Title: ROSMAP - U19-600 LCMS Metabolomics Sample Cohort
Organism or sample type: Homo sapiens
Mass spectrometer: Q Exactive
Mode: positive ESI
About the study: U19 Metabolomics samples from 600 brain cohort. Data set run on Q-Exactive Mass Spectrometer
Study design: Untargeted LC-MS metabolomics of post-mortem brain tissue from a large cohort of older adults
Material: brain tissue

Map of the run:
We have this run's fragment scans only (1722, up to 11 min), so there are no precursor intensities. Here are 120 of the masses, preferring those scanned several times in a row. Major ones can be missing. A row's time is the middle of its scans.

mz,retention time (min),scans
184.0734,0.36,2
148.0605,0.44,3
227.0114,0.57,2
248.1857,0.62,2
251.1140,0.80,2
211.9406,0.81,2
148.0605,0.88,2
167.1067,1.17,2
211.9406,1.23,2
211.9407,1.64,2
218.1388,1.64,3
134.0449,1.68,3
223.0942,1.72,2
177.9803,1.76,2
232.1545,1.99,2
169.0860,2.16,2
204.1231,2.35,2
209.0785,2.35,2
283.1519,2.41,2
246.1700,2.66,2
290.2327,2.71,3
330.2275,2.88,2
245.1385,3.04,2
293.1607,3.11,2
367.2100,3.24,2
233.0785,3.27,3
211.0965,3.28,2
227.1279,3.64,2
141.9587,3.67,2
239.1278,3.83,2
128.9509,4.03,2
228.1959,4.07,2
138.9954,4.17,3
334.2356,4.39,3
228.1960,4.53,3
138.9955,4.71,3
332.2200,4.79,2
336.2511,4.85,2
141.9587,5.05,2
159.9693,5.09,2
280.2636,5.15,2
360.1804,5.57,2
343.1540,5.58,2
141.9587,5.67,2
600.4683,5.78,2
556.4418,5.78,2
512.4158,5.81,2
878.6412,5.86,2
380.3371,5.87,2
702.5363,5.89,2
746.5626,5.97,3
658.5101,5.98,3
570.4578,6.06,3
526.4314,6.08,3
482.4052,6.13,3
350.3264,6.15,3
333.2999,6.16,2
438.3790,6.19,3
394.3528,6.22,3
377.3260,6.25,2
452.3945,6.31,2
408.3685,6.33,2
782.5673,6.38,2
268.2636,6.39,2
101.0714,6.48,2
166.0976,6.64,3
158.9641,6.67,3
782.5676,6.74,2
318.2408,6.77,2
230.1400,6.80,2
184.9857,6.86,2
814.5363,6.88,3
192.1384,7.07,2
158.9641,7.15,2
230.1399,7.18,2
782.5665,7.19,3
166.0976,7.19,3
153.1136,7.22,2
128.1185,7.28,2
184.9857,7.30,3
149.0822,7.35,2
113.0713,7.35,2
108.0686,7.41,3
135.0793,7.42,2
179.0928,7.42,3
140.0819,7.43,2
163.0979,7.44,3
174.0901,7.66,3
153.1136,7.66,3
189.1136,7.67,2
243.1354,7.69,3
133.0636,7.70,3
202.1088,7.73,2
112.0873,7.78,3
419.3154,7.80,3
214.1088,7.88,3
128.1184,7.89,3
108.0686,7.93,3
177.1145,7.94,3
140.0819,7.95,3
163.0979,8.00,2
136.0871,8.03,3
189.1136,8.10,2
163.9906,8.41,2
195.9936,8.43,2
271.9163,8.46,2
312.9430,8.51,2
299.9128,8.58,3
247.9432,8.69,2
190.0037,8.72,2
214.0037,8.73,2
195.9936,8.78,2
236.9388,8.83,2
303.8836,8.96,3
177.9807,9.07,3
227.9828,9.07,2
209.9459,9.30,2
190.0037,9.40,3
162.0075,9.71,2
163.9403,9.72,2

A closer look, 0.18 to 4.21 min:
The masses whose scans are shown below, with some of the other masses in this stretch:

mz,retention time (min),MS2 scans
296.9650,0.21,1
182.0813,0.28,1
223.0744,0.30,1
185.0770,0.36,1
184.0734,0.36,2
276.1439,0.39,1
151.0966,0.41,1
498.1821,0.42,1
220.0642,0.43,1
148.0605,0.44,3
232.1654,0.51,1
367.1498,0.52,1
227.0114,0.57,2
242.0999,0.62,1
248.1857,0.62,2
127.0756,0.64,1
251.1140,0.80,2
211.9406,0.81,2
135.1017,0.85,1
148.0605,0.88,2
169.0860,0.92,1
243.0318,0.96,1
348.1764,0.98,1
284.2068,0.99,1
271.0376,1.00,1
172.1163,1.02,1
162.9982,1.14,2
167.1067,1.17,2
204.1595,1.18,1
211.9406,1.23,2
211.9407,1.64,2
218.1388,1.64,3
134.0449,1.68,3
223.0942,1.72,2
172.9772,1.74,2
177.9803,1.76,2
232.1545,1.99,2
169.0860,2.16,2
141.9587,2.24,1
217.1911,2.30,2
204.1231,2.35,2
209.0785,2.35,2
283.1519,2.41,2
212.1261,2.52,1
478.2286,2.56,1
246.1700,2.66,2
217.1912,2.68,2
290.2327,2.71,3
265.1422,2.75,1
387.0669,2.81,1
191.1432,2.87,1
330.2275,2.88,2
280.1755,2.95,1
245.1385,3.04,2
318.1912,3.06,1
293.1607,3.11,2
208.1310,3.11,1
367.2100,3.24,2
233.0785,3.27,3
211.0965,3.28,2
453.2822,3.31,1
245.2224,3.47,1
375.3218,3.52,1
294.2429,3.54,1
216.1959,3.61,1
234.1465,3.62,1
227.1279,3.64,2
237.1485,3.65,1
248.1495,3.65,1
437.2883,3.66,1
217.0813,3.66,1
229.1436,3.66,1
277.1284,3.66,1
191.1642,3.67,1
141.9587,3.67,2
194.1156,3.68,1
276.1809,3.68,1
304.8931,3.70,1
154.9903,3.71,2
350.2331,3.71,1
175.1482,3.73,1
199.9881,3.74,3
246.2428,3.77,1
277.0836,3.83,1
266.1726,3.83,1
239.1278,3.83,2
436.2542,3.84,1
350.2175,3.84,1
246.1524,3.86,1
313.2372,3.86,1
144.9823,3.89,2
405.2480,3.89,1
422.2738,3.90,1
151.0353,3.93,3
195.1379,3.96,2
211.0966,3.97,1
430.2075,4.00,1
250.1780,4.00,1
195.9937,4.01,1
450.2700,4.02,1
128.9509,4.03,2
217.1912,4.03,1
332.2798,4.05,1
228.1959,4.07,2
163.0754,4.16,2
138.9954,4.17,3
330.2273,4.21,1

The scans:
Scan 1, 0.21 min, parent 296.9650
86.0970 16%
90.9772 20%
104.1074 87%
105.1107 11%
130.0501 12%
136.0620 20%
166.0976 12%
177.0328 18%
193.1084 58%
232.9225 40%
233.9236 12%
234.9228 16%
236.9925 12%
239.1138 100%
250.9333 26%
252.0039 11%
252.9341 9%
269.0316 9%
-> Fragments with one fitting formula: 86.0970 C5H12N+. Commonly read as 86.0970 (leucine or isoleucine immonium), though other structures fit.

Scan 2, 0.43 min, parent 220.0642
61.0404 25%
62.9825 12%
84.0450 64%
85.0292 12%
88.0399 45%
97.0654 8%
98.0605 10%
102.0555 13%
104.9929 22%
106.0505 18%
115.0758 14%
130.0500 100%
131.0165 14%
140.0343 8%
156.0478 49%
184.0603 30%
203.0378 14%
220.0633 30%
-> C8H14NO4S+; most likely C8H13NO4S as [M+H]+. No structure assigned. Confidence 0.84. Class: Carboxylic acids and derivatives.

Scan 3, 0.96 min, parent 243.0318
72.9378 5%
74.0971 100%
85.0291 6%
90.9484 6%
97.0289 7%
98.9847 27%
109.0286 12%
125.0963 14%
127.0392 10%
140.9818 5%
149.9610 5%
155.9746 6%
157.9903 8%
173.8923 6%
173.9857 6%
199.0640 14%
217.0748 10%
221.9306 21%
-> Fragments with one fitting formula: 127.0392 C6H7O3+, 109.0286 C6H5O2+, 97.0289 C5H5O2+, 85.0291 C4H5O2+.

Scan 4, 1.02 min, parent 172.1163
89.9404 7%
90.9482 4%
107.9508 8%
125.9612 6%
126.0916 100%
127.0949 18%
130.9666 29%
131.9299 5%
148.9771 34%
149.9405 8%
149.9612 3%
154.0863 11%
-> Tentatively Levetiracetam, CCC(C(N)=O)N1CCCC1=O (C8H14N2O2, [M+H]+). What was isolated is the M+1 isotope of that ion. Confidence 0.53.

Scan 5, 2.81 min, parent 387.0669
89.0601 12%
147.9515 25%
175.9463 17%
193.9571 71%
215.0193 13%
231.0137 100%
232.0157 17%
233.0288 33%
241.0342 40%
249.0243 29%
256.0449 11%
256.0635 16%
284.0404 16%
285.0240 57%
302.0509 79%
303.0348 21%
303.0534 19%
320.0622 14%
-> Fragments with one fitting formula: 89.0601 C4H9O2+.

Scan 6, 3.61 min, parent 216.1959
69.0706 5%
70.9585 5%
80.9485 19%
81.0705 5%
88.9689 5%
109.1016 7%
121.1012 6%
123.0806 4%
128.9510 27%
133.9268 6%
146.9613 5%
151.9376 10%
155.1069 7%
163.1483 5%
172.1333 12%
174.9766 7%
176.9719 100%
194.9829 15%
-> C12H26NO2+; most likely C12H22O2 as [M+NH4]+. No structure assigned. Much of the strong signal is not assigned to this ion.

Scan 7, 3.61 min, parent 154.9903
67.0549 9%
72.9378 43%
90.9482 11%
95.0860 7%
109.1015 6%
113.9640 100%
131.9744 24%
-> Likely inorganic or metal-containing ion. Confidence 0.80.

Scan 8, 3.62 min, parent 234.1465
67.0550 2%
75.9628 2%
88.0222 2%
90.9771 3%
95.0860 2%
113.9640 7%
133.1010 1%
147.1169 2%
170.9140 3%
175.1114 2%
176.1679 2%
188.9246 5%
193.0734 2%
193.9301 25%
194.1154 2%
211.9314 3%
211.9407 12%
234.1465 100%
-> Ion formula C12H21NNaO2+; adduct and structure open. This ion alone may not settle the call.

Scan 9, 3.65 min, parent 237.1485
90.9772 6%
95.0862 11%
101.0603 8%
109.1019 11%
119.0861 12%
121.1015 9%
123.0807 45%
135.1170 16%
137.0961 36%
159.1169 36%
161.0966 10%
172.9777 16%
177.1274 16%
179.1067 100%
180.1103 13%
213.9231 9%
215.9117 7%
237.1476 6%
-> C14H21O3+; most likely C14H20O3 as [M+H]+. No structure assigned. Confidence 0.77.
Chance of each structure for C14H20O3 [M+H]+: CC(=O)C=C(C)C12OOC(C=C1C)CC2(C)C (47%) | CC(=O)C=C(C)C12OC1(C)C1OC1CC2(C)C (12%) | 4-[5-(4-oxopentan-2-yl)furan-2-yl]pentan-2-one, CC(=O)CC(C)c1ccc(C(C)CC(C)=O)o1 (10%) | none of these (31%)

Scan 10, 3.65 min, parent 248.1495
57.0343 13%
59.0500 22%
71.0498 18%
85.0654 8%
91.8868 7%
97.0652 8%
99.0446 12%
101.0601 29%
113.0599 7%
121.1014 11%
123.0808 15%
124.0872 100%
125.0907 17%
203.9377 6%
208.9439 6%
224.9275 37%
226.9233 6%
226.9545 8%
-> Fragments with one fitting formula: 124.0872 C6H10N3+, 101.0601 C5H9O2+, 99.0446 C5H7O2+, 97.0652 C6H9O+, 71.0498 C4H7O+.

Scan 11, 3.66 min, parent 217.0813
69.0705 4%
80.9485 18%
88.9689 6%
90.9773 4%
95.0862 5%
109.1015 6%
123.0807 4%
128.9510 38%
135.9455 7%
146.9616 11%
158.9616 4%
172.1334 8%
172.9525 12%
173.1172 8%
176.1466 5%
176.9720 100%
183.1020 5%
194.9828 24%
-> Unknown.

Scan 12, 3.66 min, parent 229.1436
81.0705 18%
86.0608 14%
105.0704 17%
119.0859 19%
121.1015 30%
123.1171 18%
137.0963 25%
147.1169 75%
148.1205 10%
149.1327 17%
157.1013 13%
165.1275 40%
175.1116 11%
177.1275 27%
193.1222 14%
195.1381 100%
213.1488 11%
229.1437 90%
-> Ion formula C12H21O4+; adduct and structure open. Confidence 1.00.

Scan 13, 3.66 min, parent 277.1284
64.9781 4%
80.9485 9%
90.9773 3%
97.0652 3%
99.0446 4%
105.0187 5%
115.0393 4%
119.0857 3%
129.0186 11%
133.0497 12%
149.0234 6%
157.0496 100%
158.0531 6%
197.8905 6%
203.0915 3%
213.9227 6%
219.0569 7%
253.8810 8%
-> Likely Triethyl citrate, CCOC(=O)CC(O)(CC(=O)OCC)C(=O)OCC (C12H20O7, [M+H]+). Confidence 0.89. Class: Carboxylic acids and derivatives.
Chance of each structure for C12H20O7 [M+H]+: Triethyl citrate, CCOC(=O)CC(O)(CC(=O)OCC)C(=O)OCC (89%) | none of these (11%)

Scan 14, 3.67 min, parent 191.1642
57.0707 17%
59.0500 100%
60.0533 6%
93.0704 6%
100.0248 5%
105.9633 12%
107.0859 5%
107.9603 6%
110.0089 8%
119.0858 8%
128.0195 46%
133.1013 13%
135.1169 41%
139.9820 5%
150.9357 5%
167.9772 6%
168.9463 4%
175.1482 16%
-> C10H23O3+; most likely C10H22O3 as [M+H]+. No structure assigned.

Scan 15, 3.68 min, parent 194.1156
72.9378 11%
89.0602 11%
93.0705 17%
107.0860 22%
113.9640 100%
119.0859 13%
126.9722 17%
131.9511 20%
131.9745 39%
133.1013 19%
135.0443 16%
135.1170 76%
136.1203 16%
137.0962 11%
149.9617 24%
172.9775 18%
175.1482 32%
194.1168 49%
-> Fragments with one fitting formula: 89.0602 C4H9O2+.

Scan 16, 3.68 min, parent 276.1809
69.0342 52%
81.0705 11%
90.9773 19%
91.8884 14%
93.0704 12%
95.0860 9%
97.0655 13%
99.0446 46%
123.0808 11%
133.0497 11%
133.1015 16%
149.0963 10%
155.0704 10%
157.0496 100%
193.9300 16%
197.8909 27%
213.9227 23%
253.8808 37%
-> Ion formula probably C13H26NO5+. This scan alone may not settle the call. Much of the strong signal is not assigned to this ion.

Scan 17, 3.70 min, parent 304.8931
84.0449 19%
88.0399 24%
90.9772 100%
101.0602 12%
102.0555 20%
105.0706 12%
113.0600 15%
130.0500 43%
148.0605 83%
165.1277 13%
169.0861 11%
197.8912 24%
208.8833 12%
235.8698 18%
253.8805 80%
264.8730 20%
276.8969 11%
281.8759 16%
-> Likely inorganic or metal-containing ion. This scan alone may not settle the call. Confidence 0.76.

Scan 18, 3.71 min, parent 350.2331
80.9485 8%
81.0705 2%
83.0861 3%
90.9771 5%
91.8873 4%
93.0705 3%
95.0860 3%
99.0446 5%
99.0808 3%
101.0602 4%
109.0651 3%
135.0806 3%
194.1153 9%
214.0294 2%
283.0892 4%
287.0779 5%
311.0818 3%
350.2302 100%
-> Fragments with one fitting formula: 135.0806 C9H11O+, 109.0651 C7H9O+, 101.0602 C5H9O2+, 99.0446 C5H7O2+, 95.0860 C7H11+.

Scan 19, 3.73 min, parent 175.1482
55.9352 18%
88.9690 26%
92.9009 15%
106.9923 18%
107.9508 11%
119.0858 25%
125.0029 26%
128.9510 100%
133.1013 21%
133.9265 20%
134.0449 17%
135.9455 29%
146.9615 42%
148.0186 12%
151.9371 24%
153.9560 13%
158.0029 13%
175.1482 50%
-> Ion formula probably C13H19+. This scan alone may not settle the call. Much of the strong signal is not assigned to this ion.

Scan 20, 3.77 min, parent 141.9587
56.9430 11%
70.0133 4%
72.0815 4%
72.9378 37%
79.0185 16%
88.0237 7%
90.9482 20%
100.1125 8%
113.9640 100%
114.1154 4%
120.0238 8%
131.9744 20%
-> Likely inorganic or metal-containing ion. Confidence 0.80.

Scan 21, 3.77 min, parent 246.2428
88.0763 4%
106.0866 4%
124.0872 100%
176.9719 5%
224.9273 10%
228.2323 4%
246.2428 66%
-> Ion formula probably C14H32NO2+.

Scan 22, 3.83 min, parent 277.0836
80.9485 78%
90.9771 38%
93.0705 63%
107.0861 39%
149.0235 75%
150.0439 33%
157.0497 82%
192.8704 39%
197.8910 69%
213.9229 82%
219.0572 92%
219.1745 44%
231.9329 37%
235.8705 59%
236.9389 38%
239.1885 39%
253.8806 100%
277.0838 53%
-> Ion formula probably C13H18KO4+. This ion alone may not settle the call. Much of the strong signal is not assigned to this ion.

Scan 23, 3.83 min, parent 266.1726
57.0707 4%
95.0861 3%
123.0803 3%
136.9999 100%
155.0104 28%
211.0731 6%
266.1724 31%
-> Ion formula C13H25NNaO3+; adduct and structure open. This ion alone may not settle the call.

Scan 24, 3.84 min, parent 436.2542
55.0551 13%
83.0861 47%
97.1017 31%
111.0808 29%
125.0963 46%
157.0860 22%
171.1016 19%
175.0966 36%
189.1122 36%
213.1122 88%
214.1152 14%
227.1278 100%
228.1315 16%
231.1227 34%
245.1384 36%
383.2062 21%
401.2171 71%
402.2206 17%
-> Ion formula probably C20H38NO9+.

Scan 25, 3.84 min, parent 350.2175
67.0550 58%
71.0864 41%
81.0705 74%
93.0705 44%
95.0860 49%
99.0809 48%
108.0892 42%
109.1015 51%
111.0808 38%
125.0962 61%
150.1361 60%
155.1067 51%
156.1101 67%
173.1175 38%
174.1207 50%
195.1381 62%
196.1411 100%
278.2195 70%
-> Fragments with one fitting formula: 155.1067 C9H15O2+, 125.0962 C8H13O+, 109.1015 C8H13+, 95.0860 C7H11+, 81.0705 C6H9+.

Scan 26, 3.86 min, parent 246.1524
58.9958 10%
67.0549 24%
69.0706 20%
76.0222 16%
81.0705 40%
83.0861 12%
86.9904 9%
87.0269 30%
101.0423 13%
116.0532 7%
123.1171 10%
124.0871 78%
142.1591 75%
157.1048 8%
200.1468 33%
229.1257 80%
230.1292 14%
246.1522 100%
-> Tentatively 2-octyl-1,3-thiazolidine-4-carboxylic acid, CCCCCCCCC1NC(C(=O)O)CS1 (C12H23NO2S, [M+H]+). Confidence 0.67. Class: Carboxylic acids and derivatives.
Chance of each structure for C12H23NO2S [M+H]+: 2-octyl-1,3-thiazolidine-4-carboxylic acid, CCCCCCCCC1NC(C(=O)O)CS1 (67%) | 2-heptyl-2-methyl-1,3-thiazolidine-4-carboxylic acid, CCCCCCCC1(C)NC(C(=O)O)CS1 (3%) | none of these (30%)

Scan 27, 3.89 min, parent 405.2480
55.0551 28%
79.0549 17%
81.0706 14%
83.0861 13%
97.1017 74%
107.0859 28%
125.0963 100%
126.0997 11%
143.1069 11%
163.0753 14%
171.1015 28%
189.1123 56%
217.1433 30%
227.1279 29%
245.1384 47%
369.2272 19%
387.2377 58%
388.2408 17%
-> Ion formula probably C20H37O8+.

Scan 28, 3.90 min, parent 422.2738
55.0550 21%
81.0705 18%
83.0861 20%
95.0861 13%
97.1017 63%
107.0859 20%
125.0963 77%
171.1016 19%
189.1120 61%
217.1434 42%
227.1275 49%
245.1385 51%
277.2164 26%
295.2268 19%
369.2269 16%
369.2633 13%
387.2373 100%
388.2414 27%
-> Ion formula C20H40NO8+; adduct and structure open. Confidence 1.00. Class: Fatty Acyls.

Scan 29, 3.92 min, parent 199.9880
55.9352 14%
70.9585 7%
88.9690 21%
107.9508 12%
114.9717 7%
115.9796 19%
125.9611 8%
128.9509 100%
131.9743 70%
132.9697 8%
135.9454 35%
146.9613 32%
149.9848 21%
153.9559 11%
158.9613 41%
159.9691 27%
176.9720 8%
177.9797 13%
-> Likely inorganic or metal-containing ion. Confidence 0.80.

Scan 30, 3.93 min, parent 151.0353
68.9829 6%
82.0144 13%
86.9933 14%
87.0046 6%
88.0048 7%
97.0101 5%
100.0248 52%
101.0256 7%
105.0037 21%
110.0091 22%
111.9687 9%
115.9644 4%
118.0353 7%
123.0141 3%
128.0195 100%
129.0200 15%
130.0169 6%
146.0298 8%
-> Reads as magnesium adduct ion (MgC5H7N2O2+). Confidence 0.79.

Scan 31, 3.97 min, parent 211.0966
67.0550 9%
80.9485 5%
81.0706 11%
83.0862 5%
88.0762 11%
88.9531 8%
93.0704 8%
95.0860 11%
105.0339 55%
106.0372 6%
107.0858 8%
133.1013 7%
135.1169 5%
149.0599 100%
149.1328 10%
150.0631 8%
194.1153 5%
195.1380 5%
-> C11H15O4+; most likely C11H14O4 as [M+H]+. No structure assigned. Confidence 0.84.
Chance of each structure for C11H14O4 [M+H]+: 2-(2-Hydroxyethoxy)ethyl benzoate, O=C(OCCOCCO)c1ccccc1 (21%) | none of these (79%)

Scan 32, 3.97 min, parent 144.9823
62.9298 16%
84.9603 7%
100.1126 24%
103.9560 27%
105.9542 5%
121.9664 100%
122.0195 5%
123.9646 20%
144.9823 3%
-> Likely inorganic or metal-containing ion. Confidence 0.80.

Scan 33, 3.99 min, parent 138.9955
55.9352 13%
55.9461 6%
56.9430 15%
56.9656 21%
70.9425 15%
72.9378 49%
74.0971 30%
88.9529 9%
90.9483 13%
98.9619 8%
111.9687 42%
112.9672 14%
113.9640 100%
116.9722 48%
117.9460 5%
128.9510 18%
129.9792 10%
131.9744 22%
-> Likely inorganic or metal-containing ion. Confidence 0.80.

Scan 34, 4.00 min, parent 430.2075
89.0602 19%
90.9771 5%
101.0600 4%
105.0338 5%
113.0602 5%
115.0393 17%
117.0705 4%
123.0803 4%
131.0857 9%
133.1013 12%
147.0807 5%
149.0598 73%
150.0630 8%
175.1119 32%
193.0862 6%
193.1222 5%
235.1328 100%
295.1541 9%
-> C20H32NO9+; most likely C20H28O9 as [M+NH4]+. No structure assigned. Confidence 0.92. Class: Benzene and substituted derivatives. This scan alone may not settle the call.
Chance of each structure for C20H28O9 [M+NH4]+: O=C(CCCC(=O)OCCOCCOC(=O)c1ccccc1)OCCOCCO (in silico) (11%) | none of these (89%)

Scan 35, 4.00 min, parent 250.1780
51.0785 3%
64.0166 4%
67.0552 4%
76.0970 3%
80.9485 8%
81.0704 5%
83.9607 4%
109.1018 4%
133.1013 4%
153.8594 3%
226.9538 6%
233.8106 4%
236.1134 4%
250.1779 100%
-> Ion formula C13H25NNaO2+; adduct and structure open. This ion alone may not settle the call.

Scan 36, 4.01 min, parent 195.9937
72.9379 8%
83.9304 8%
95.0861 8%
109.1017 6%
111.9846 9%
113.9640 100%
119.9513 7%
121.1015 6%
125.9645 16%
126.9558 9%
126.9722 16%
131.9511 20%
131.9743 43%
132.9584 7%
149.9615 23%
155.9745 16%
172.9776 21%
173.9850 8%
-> Likely inorganic or metal-containing ion. Confidence 0.80.

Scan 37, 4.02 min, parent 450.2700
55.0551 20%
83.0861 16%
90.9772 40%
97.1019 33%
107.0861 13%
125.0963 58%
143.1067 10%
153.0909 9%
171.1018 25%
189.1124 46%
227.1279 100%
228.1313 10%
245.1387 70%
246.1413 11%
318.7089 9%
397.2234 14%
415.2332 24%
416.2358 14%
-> Ion formula probably C21H40NO9+.

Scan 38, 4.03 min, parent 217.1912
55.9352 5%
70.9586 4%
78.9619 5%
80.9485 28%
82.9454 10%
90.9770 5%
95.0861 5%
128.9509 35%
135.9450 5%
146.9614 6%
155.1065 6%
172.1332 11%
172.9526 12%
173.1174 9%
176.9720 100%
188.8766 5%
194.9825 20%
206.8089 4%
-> Ion formula probably C11H25N2O2+. This ion alone may not settle the call. Much of the strong signal is not assigned to this ion.

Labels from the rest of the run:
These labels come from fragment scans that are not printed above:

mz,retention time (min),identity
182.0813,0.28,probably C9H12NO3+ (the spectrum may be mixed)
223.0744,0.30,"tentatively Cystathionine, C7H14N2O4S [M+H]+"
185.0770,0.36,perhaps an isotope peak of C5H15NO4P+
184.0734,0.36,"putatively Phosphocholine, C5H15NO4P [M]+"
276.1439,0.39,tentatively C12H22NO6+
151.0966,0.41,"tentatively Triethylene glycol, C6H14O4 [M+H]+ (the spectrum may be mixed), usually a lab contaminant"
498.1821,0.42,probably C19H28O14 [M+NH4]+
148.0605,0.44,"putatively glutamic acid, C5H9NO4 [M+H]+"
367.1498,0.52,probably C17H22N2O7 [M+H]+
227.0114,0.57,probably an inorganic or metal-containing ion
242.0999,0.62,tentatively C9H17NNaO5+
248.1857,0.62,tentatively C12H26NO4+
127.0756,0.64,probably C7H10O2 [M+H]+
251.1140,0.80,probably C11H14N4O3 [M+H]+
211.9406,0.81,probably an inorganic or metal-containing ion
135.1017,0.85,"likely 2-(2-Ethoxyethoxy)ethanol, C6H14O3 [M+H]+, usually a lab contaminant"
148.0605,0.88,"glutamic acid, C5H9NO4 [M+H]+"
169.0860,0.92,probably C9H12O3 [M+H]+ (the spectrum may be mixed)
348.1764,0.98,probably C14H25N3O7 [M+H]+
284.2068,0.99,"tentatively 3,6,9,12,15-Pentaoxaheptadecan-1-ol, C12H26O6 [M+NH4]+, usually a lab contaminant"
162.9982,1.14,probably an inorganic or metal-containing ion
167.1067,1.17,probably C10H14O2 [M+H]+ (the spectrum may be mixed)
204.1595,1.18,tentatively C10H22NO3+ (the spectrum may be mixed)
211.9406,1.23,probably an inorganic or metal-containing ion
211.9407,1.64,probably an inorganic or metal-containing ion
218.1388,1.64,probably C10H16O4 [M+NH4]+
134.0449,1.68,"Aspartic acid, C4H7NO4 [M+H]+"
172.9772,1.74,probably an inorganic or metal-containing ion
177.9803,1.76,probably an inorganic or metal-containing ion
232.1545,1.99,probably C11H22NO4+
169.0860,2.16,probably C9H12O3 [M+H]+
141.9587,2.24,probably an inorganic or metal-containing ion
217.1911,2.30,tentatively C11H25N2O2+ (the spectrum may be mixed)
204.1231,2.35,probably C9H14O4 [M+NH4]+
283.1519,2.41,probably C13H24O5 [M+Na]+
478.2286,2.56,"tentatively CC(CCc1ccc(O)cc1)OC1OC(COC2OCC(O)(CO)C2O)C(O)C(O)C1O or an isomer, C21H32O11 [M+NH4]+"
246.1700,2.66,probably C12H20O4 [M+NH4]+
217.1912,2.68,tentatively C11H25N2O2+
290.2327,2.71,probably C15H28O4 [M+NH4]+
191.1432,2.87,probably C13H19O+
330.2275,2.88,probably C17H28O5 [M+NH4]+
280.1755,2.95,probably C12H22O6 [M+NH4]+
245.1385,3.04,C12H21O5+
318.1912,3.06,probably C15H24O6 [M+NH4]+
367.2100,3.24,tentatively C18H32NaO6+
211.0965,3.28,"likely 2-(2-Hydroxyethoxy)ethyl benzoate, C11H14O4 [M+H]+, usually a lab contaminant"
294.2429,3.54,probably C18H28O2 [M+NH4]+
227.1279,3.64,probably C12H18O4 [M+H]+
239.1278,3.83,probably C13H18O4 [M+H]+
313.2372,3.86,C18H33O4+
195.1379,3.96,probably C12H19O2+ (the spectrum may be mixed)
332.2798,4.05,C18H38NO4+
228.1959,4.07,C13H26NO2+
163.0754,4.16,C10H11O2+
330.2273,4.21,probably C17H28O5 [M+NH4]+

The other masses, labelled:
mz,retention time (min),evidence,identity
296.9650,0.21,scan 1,unlabelled
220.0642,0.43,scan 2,probably C8H13NO4S [M+H]+
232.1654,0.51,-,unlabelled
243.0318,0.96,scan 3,unlabelled
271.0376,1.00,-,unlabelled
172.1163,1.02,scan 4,perhaps an isotope peak of C8H15N2O2+
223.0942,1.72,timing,probably [M+Na]+ of the molecule that gives 218.1388 (C10H16O4)
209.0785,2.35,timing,probably [M+Na]+ of the molecule that gives 204.1231 (C9H14O4)
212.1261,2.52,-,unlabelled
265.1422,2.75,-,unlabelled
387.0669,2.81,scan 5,unlabelled
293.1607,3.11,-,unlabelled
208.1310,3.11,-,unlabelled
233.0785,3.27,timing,"probably [M+Na]+ of the molecule that gives 211.0965 (likely 2-(2-Hydroxyethoxy)ethyl benzoate), usually a lab contaminant"
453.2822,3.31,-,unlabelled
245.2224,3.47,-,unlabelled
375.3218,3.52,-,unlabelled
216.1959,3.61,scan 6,probably C12H22O2 [M+NH4]+ (the spectrum may be mixed)
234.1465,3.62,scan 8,probably C12H21NNaO2+
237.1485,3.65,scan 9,probably C14H20O3 [M+H]+
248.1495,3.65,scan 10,unlabelled
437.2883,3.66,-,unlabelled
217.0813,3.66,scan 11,unlabelled
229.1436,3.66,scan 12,C12H21O4+
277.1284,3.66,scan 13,"likely Triethyl citrate, C12H20O7 [M+H]+, usually a lab contaminant"
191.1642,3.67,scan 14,probably C10H22O3 [M+H]+
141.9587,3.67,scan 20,probably an inorganic or metal-containing ion
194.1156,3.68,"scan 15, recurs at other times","unlabelled (perhaps background, or a peak's tail)"
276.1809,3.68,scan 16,tentatively C13H26NO5+ (the spectrum may be mixed)
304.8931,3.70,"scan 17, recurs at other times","probably an inorganic or metal-containing ion (perhaps background, or a peak's tail)"
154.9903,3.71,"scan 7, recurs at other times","probably an inorganic or metal-containing ion (perhaps background, or a peak's tail)"
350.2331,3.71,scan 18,unlabelled
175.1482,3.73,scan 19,tentatively C13H19+ (the spectrum may be mixed)
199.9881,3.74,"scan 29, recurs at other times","probably an inorganic or metal-containing ion (perhaps background, or a peak's tail)"
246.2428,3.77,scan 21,tentatively C14H32NO2+
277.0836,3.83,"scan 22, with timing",probably [M+K]+ of the molecule that gives 239.1278 (C13H18O4)
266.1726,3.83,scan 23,probably C13H25NNaO3+
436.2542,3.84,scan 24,tentatively C20H38NO9+
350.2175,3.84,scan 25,unlabelled
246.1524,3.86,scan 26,"tentatively 2-octyl-1,3-thiazolidine-4-carboxylic acid, C12H23NO2S [M+H]+"
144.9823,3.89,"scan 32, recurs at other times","probably an inorganic or metal-containing ion (perhaps background, or a peak's tail)"
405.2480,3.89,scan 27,tentatively C20H37O8+
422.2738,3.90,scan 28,C20H40NO8+
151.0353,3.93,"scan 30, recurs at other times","probably a magnesium adduct ion (perhaps background, or a peak's tail)"
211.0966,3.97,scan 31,probably C11H14O4 [M+H]+
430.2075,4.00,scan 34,probably C20H28O9 [M+NH4]+
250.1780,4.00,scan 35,probably C13H25NNaO2+
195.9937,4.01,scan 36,probably an inorganic or metal-containing ion
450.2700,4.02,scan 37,tentatively C21H40NO9+
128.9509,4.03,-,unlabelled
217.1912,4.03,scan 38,tentatively C11H25N2O2+ (the spectrum may be mixed)
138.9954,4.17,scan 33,probably an inorganic or metal-containing ion

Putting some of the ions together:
- At 1.64 min, 2 masses probably come from one molecule, C10H16O4: 218.1388 [M+NH4]+ and 223.0942 [M+Na]+.
- At 2.35 min, 2 masses probably come from one molecule, C9H14O4: 204.1231 [M+NH4]+ and 209.0785 [M+Na]+.
- At 3.28 min, 2 masses probably come from one molecule, likely 2-(2-Hydroxyethoxy)ethyl benzoate (C11H14O4), usually a lab contaminant: 211.0965 [M+H]+ and 233.0785 [M+Na]+.
- At 3.83 min, 2 masses probably come from one molecule, C13H18O4: 239.1278 [M+H]+ and 277.0836 [M+K]+.